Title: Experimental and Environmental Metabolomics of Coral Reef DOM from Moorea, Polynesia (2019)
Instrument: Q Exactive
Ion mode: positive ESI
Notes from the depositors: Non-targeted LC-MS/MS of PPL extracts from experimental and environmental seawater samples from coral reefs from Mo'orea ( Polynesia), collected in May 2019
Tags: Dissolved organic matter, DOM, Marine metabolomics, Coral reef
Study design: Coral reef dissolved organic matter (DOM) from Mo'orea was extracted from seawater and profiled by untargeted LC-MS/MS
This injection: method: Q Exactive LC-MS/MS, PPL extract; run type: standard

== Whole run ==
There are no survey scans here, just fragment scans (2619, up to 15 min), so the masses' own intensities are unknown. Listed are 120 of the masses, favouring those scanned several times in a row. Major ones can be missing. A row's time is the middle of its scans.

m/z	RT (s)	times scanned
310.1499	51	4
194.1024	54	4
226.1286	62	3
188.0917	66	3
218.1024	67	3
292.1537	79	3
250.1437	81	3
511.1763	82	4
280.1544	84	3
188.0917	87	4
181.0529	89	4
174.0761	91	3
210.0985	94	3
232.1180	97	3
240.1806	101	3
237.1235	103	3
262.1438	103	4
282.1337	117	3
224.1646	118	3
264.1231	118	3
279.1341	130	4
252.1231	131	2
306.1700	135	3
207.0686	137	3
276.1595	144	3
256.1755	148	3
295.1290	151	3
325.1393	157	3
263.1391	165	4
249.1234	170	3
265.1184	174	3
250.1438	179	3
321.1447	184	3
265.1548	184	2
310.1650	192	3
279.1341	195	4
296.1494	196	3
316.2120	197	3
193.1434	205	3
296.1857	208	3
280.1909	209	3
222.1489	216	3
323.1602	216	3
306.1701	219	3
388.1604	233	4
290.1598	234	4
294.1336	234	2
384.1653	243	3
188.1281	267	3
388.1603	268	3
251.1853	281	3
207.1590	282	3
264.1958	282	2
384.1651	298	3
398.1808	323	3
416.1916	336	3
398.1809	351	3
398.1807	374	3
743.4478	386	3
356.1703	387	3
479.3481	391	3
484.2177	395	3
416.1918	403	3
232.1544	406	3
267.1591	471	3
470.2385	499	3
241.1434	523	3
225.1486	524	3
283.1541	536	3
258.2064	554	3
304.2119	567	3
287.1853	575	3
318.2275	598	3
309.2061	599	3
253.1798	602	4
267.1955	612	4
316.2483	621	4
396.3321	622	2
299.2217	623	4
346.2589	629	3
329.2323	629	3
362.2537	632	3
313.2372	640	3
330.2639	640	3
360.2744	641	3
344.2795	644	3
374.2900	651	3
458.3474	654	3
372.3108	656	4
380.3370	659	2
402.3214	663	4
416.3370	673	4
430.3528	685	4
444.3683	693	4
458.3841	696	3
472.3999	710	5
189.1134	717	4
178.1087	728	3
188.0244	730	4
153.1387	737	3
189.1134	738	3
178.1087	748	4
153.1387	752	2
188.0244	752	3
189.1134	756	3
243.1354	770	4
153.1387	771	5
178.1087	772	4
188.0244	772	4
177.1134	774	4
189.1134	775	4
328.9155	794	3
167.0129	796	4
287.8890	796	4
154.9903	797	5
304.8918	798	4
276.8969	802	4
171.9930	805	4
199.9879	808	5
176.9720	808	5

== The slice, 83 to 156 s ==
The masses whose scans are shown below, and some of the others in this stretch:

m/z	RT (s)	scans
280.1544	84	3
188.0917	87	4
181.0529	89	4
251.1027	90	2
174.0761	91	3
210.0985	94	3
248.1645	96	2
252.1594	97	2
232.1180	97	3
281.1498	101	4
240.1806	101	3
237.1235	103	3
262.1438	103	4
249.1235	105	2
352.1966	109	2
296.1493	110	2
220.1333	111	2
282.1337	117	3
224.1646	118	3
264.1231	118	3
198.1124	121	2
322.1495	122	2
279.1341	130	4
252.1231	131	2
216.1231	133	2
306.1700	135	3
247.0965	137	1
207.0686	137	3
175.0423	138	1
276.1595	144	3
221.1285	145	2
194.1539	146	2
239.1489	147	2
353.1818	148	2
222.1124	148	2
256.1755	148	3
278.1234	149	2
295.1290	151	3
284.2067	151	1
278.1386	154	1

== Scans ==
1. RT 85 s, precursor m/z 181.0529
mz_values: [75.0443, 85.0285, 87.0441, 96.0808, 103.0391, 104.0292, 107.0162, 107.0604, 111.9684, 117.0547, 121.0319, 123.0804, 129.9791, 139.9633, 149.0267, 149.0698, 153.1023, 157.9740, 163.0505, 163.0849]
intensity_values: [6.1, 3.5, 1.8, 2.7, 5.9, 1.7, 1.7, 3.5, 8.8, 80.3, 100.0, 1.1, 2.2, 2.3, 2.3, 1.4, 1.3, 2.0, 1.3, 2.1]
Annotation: C6H13O4S+; most likely C6H12O4S as [M+H]+. No structure assigned. Estimated probability 0.80.
Peak formulas, by exact mass:
  m/z 75.0443 C3H7O2+
  m/z 103.0391 C4H7O3+ (C2H6OS lost)
  m/z 117.0547 C5H9O3+ (CH4OS lost)
  m/z 121.0319 C4H9O2S+ (C2H4O2 lost)

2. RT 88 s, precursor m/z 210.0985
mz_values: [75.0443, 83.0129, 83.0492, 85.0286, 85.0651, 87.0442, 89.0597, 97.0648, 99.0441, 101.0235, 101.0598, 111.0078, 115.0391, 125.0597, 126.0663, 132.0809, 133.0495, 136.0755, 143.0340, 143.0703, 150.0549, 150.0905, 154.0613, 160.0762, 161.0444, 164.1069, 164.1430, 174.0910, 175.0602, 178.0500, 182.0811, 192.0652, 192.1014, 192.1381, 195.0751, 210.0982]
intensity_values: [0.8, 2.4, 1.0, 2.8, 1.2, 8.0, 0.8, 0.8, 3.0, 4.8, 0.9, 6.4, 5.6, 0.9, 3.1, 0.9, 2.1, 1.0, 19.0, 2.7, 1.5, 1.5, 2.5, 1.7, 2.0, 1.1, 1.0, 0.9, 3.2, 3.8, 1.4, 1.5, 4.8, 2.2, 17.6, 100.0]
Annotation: C8H12N5O2+; most likely C8H11N5O2 as [M+H]+. No structure assigned.

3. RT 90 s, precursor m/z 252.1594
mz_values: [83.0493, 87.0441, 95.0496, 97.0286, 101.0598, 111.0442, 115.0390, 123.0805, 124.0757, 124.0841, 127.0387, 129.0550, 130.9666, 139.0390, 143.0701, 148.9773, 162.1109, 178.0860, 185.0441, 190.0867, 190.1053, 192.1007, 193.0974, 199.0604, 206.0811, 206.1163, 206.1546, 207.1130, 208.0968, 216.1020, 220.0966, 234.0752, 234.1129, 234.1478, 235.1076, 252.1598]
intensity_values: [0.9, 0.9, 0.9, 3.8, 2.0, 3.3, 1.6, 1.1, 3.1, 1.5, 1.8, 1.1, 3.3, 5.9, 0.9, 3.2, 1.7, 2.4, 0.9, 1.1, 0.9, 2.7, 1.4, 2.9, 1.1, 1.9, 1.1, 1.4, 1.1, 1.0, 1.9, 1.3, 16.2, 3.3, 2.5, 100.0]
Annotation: Ion formula probably C14H22NO3+. This scan alone may not settle the call.

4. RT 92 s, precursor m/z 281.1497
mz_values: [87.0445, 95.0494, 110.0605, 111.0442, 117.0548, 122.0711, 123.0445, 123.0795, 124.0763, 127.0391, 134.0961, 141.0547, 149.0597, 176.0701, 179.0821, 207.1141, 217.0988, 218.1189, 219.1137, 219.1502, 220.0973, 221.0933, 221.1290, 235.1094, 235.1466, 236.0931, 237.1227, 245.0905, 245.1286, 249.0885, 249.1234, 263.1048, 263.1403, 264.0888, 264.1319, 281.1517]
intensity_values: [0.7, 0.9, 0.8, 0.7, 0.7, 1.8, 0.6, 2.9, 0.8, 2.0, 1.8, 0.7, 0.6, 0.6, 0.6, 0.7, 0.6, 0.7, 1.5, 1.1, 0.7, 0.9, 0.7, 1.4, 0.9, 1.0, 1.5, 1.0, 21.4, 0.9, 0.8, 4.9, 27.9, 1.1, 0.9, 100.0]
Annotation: Losses from the precursor: H2O to 263.1403, 2 H2O to 245.1286. Small ions: 134.0961 C9H12N+, 127.0391 C6H7O3+, 122.0711 C6H8N3+.

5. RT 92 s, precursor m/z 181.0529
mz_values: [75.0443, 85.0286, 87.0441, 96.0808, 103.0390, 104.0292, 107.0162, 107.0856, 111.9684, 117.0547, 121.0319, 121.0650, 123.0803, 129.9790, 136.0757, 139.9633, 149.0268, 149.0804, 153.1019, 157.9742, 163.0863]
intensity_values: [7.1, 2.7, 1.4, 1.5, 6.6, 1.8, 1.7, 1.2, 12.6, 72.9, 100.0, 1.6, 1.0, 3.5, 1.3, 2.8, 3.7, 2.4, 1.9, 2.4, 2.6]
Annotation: C6H13O4S+; most likely C6H12O4S as [M+H]+. No structure assigned. Estimated probability 0.80.
Peak formulas, by exact mass:
  m/z 75.0443 C3H7O2+
  m/z 103.0390 C4H7O3+ (C2H6OS lost)
  m/z 117.0547 C5H9O3+ (CH4OS lost)
  m/z 121.0319 C4H9O2S+ (C2H4O2 lost)

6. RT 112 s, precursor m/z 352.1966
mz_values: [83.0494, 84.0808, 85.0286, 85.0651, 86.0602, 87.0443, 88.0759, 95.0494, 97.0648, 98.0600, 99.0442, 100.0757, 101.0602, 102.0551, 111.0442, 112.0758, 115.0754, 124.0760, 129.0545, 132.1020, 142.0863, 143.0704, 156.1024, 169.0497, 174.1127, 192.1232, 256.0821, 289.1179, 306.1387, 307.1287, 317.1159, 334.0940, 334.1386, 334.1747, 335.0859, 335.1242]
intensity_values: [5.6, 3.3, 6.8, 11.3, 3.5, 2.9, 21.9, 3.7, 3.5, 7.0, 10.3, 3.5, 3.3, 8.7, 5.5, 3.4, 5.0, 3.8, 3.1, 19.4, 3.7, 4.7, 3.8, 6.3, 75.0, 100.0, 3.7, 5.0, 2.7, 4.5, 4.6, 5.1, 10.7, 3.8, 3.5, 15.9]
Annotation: C15H30NO8+; most likely C15H29NO8 as [M+H]+. No structure assigned. Estimated probability 0.89. Likely class: Organooxygen compounds.
Structure candidates for C15H29NO8 [M+H]+, most likely first:
  COC1COC(OC2C(C)OC(O)C(O)C2N(C)C)C(OC)C1O: 9%
  COC1C(O)C(C)OC(OC2C(C)OC(O)C(O)C2N(C)C)C1O (in silico): 6%
  COC1C(OC2C(O)OC(C)C(O)C2N(C)C)OC(C)C(O)C1O (in silico): 3%
  something else: 82%
Peak formulas, by exact mass:
  m/z 83.0494 C5H7O+
  m/z 85.0286 C4H5O2+
  m/z 85.0651 C5H9O+
  m/z 88.0759 C4H10NO+
  m/z 98.0600 C5H8NO+
  m/z 99.0442 C5H7O2+
  m/z 102.0551 C4H8NO2+
  m/z 111.0442 C6H7O2+
  m/z 115.0754 C6H11O2+
  m/z 132.1020 C6H14NO2+
  m/z 143.0704 C7H11O3+
  m/z 169.0497 C8H9O4+
  m/z 174.1127 C8H16NO3+
  m/z 192.1232 C8H18NO4+

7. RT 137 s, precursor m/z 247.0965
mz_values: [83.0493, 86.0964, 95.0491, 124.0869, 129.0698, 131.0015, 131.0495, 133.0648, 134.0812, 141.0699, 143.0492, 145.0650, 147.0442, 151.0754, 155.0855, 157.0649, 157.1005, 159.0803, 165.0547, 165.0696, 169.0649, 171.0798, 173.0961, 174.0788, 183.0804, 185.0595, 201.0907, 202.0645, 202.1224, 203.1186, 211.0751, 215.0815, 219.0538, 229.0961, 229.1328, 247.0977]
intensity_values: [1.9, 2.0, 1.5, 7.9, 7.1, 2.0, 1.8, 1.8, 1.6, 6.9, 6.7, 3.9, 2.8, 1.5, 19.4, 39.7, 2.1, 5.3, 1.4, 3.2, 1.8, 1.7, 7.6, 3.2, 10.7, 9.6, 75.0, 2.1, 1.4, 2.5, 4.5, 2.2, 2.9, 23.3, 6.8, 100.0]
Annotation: Ion formula C14H15O4+; adduct and structure open. Estimated probability 1.00.
Peak formulas, by exact mass:
  m/z 129.0698 C10H9+
  m/z 141.0699 C11H9+
  m/z 143.0492 C10H7O+
  m/z 145.0650 C10H9O+
  m/z 155.0855 C12H11+ (C2H4O4 lost)
  m/z 157.0649 C11H9O+ (C3H6O3 lost)
  m/z 159.0803 C11H11O+ (C3H4O3 lost)
  m/z 165.0696 C13H9+
  m/z 173.0961 C12H13O+ (C2H2O3 lost)
  m/z 183.0804 C13H11O+ (CH2O2 + H2O lost)
  m/z 185.0595 C12H9O2+ (C2H6O2 lost)
  m/z 201.0907 C13H13O2+ (CH2O2 lost)
  m/z 211.0751 C14H11O2+ (2 H2O lost)
  m/z 247.0977 C14H15O4+ precursor

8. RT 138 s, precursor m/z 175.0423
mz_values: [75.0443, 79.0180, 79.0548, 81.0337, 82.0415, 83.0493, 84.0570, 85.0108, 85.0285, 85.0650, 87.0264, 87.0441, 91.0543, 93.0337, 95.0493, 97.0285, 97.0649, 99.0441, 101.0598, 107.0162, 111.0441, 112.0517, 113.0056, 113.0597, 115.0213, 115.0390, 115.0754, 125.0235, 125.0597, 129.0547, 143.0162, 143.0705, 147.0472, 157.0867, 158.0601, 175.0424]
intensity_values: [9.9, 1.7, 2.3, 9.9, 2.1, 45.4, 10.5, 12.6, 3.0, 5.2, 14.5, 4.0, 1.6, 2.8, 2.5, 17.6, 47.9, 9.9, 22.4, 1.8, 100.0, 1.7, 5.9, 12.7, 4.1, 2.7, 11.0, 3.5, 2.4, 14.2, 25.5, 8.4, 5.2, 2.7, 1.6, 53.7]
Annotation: Ion formula probably C7H11O3S+. Estimated probability 0.81.
Peak formulas, by exact mass:
  m/z 75.0443 C3H7O2+ (C4H4OS lost)
  m/z 81.0337 C5H5O+ (C2H6O2S lost)
  m/z 83.0493 C5H7O+ (C2H4O2S lost)
  m/z 85.0108 C4H5S+ (C3H6O3 lost)
  m/z 85.0650 C5H9O+ (C2H2O2S lost)
  m/z 87.0264 C4H7S+ (C3H4O3 lost)
  m/z 87.0441 C4H7O2+ (C3H4OS lost)
  m/z 97.0285 C5H5O2+ (C2H6OS lost)
  m/z 97.0649 C6H9O+ (CH2O2S lost)
  m/z 99.0441 C5H7O2+ (C2H4OS lost)
  m/z 101.0598 C5H9O2+ (C2H2OS lost)
  m/z 111.0441 C6H7O2+ (CH4OS lost)
  m/z 113.0056 C5H5OS+ (C2H6O2 lost)
  m/z 113.0597 C6H9O2+ (CH2OS lost)
  m/z 115.0213 C5H7OS+ (C2H4O2 lost)
  m/z 115.0754 C6H11O2+ (COS lost)
  m/z 129.0547 C6H9O3+ (CH2S lost)
  m/z 143.0162 C6H7O2S+ (CH4O lost)
  m/z 143.0705 C7H11O3+ (S lost)
  m/z 147.0472 C6H11O2S+ (CO lost)
  m/z 175.0424 C7H11O3S+ precursor

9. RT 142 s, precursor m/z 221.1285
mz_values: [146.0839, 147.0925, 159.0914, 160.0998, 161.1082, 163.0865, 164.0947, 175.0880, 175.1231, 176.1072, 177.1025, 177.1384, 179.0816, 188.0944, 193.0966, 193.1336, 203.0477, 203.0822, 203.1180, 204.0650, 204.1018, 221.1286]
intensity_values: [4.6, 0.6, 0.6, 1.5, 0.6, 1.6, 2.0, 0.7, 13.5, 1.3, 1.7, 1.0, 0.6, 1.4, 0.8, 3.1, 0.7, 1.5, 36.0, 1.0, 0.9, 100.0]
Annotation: C12H17N2O2+; most likely C12H16N2O2 as [M+H]+. No structure assigned. Estimated probability 0.76.
Peak formulas, by exact mass:
  m/z 146.0839 C9H10N2+•
  m/z 163.0865 C9H11N2O+ (C3H6O lost)
  m/z 175.1231 C11H15N2+ (CH2O2 lost)
  m/z 177.1025 C10H13N2O+ (C2H4O lost)
  m/z 193.1336 C11H17N2O+ (CO lost)
  m/z 203.1180 C12H15N2O+ (H2O lost)
  m/z 221.1286 C12H17N2O2+ precursor

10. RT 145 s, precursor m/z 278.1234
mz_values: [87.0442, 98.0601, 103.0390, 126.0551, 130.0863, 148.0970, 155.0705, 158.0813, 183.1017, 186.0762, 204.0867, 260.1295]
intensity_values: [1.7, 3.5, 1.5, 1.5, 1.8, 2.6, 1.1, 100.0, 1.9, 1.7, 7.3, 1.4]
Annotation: C11H20NO7+; most likely C11H19NO7 as [M+H]+. No structure assigned. Estimated probability 0.97.
Peak formulas, by exact mass:
  m/z 158.0813 C7H12NO3+
  m/z 204.0867 C8H14NO5+ (C3H6O2 lost)

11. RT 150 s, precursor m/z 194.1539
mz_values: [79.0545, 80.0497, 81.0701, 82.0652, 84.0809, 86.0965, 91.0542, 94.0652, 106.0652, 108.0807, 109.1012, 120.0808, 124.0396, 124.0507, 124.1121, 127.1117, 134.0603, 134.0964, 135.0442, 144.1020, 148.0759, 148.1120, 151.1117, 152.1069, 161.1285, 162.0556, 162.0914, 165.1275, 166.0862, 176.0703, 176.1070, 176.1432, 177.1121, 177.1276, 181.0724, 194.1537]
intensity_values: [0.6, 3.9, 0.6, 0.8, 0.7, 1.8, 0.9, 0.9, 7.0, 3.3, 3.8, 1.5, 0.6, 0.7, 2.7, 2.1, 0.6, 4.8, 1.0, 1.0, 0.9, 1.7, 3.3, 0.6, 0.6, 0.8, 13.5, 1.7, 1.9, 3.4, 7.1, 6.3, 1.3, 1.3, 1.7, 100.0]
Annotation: C12H20NO+; most likely C12H19NO as [M+H]+. No structure assigned. Estimated probability 0.90.
Peak formulas, by exact mass:
  m/z 79.0545 C6H7+
  m/z 80.0497 C5H6N+
  m/z 81.0701 C6H9+
  m/z 82.0652 C5H8N+
  m/z 84.0809 C5H10N+
  m/z 86.0965 C5H12N+
  m/z 91.0542 C7H7+
  m/z 94.0652 C6H8N+
  m/z 106.0652 C7H8N+ (C5H12O lost)
  m/z 108.0807 C7H10N+ (C5H10O lost)
  m/z 109.1012 C8H13+ (C4H7NO lost)
  m/z 120.0808 C8H10N+ (C4H10O lost)
  m/z 124.1121 C8H14N+ (C4H6O lost)
  m/z 127.1117 C8H15O+ (C4H5N lost)
  m/z 134.0964 C9H12N+ (C3H8O lost)
  m/z 148.1120 C10H14N+ (C2H6O lost)
  m/z 151.1117 C10H15O+ (C2H5N lost)
  m/z 152.1069 C9H14NO+ (C3H6 lost)
  m/z 165.1275 C11H17O+ (CH3N lost)
  m/z 176.1432 C12H18N+ (H2O lost)
  m/z 177.1276 C12H17O+ (NH3 lost)
  m/z 194.1537 C12H20NO+ precursor

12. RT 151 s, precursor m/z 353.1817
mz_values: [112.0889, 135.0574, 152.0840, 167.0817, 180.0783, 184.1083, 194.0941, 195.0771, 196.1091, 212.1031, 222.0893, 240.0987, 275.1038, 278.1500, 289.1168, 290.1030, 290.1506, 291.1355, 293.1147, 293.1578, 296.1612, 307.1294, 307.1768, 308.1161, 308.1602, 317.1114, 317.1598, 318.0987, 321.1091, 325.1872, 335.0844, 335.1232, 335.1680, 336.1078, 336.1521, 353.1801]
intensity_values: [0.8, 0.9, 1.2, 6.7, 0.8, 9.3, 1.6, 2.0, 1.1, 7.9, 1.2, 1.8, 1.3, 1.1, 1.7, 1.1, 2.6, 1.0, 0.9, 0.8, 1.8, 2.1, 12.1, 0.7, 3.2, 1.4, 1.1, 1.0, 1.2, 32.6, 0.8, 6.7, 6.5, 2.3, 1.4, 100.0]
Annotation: Ion formula C16H25N4O5+; adduct and structure open. Estimated probability 1.00.
Peak formulas, by exact mass:
  m/z 167.0817 C8H11N2O2+
  m/z 184.1083 C8H14N3O2+
  m/z 195.0771 C9H11N2O3+
  m/z 212.1031 C9H14N3O3+
  m/z 240.0987 C10H14N3O4+
  m/z 290.1506 C15H20N3O3+ (CH5NO2 lost)
  m/z 296.1612 C14H22N3O4+ (C2H3NO lost)
  m/z 307.1294 C15H19N2O5+ (CH6N2 lost)
  m/z 307.1768 C15H23N4O3+ (CH2O2 lost)
  m/z 308.1602 C15H22N3O4+ (CH3NO lost)
  m/z 325.1872 C15H25N4O4+ (CO lost)
  m/z 353.1801 C16H25N4O5+ precursor

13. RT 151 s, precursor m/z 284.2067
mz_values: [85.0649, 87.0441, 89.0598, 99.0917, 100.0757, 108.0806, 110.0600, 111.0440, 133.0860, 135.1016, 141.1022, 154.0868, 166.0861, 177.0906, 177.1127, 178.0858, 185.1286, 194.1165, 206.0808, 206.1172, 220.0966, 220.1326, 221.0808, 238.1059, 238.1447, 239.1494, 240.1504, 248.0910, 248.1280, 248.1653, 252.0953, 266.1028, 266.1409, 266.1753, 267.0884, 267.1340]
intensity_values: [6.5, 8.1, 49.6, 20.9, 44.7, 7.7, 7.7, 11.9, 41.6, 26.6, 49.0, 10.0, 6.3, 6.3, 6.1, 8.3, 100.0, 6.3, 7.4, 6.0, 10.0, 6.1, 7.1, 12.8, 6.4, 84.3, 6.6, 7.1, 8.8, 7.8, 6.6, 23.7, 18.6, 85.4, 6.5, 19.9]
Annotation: Ion formula C12H30NO6+; adduct and structure open. This scan alone may not settle the call.

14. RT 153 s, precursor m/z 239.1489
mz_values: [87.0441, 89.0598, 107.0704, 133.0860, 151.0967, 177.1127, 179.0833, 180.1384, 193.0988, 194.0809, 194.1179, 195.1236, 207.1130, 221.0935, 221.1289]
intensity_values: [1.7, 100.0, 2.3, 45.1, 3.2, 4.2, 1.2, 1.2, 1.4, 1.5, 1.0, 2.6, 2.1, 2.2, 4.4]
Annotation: Likely pentaethylene glycol, OCCOCCOCCOCCOCCO (C10H22O6, [M+H]+). Estimated probability 0.90. Likely class: Organooxygen compounds.
Structure candidates for C10H22O6 [M+H]+, most likely first:
  pentaethylene glycol, OCCOCCOCCOCCOCCO: 90%
  something else: 10%
Peak formulas, by exact mass:
  m/z 89.0598 C4H9O2+ from *CCOCCO
  m/z 133.0860 C6H13O3+ from *CCOCCOCCO
  m/z 177.1127 C8H17O4+ from *CCOCCOCCOCCO

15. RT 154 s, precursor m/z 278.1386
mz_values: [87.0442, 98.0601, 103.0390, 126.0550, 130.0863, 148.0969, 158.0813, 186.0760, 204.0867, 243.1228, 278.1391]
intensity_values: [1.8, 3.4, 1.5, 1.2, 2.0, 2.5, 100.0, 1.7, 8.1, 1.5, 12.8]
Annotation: Ion formula probably C15H20NO4+. Estimated probability 0.85.
Peak formulas, by exact mass:
  m/z 158.0813 C7H12NO3+
  m/z 278.1391 C15H20NO4+ precursor

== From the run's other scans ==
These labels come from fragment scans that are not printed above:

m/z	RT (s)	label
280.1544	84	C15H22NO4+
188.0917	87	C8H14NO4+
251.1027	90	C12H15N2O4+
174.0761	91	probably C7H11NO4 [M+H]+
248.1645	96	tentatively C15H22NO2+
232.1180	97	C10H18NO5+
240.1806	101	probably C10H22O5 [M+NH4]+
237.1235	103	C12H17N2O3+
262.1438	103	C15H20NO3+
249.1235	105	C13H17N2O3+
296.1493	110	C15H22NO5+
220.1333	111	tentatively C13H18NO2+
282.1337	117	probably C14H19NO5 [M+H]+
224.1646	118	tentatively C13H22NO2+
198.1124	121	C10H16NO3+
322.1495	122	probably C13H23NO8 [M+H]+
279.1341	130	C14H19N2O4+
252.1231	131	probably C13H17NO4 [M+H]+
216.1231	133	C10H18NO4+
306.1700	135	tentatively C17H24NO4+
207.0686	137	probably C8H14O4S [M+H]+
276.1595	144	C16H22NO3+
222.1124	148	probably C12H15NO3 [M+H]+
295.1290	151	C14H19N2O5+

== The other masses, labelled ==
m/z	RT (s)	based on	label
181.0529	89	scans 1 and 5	probably C6H12O4S [M+H]+
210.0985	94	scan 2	probably C8H11N5O2 [M+H]+
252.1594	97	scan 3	tentatively C14H22NO3+
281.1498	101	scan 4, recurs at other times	not assigned (perhaps background, or a peak's tail)
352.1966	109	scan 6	probably C15H29NO8 [M+H]+
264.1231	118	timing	probably [M+H-H2O]+ of the molecule that gives 282.1337 (C14H19NO5)
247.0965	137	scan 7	C14H15O4+
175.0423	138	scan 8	tentatively C7H11O3S+
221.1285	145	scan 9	probably C12H16N2O2 [M+H]+
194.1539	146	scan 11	probably C12H19NO [M+H]+
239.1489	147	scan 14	likely pentaethylene glycol, C10H22O6 [M+H]+, usually a lab contaminant
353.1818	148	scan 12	C16H25N4O5+
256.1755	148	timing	probably [M+NH4]+ of the molecule that gives 239.1489 (likely pentaethylene glycol), usually a lab contaminant
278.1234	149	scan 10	probably C11H19NO7 [M+H]+
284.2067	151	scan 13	probably C12H30NO6+
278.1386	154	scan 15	tentatively C15H20NO4+

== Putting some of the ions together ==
- At 117 s, 2 masses probably come from one molecule, C14H19NO5: 282.1337 [M+H]+ and 264.1231 [M+H-H2O]+.
- At 147 s, 2 masses probably come from one molecule, likely pentaethylene glycol (C10H22O6), usually a lab contaminant: 239.1489 [M+H]+ and 256.1755 [M+NH4]+.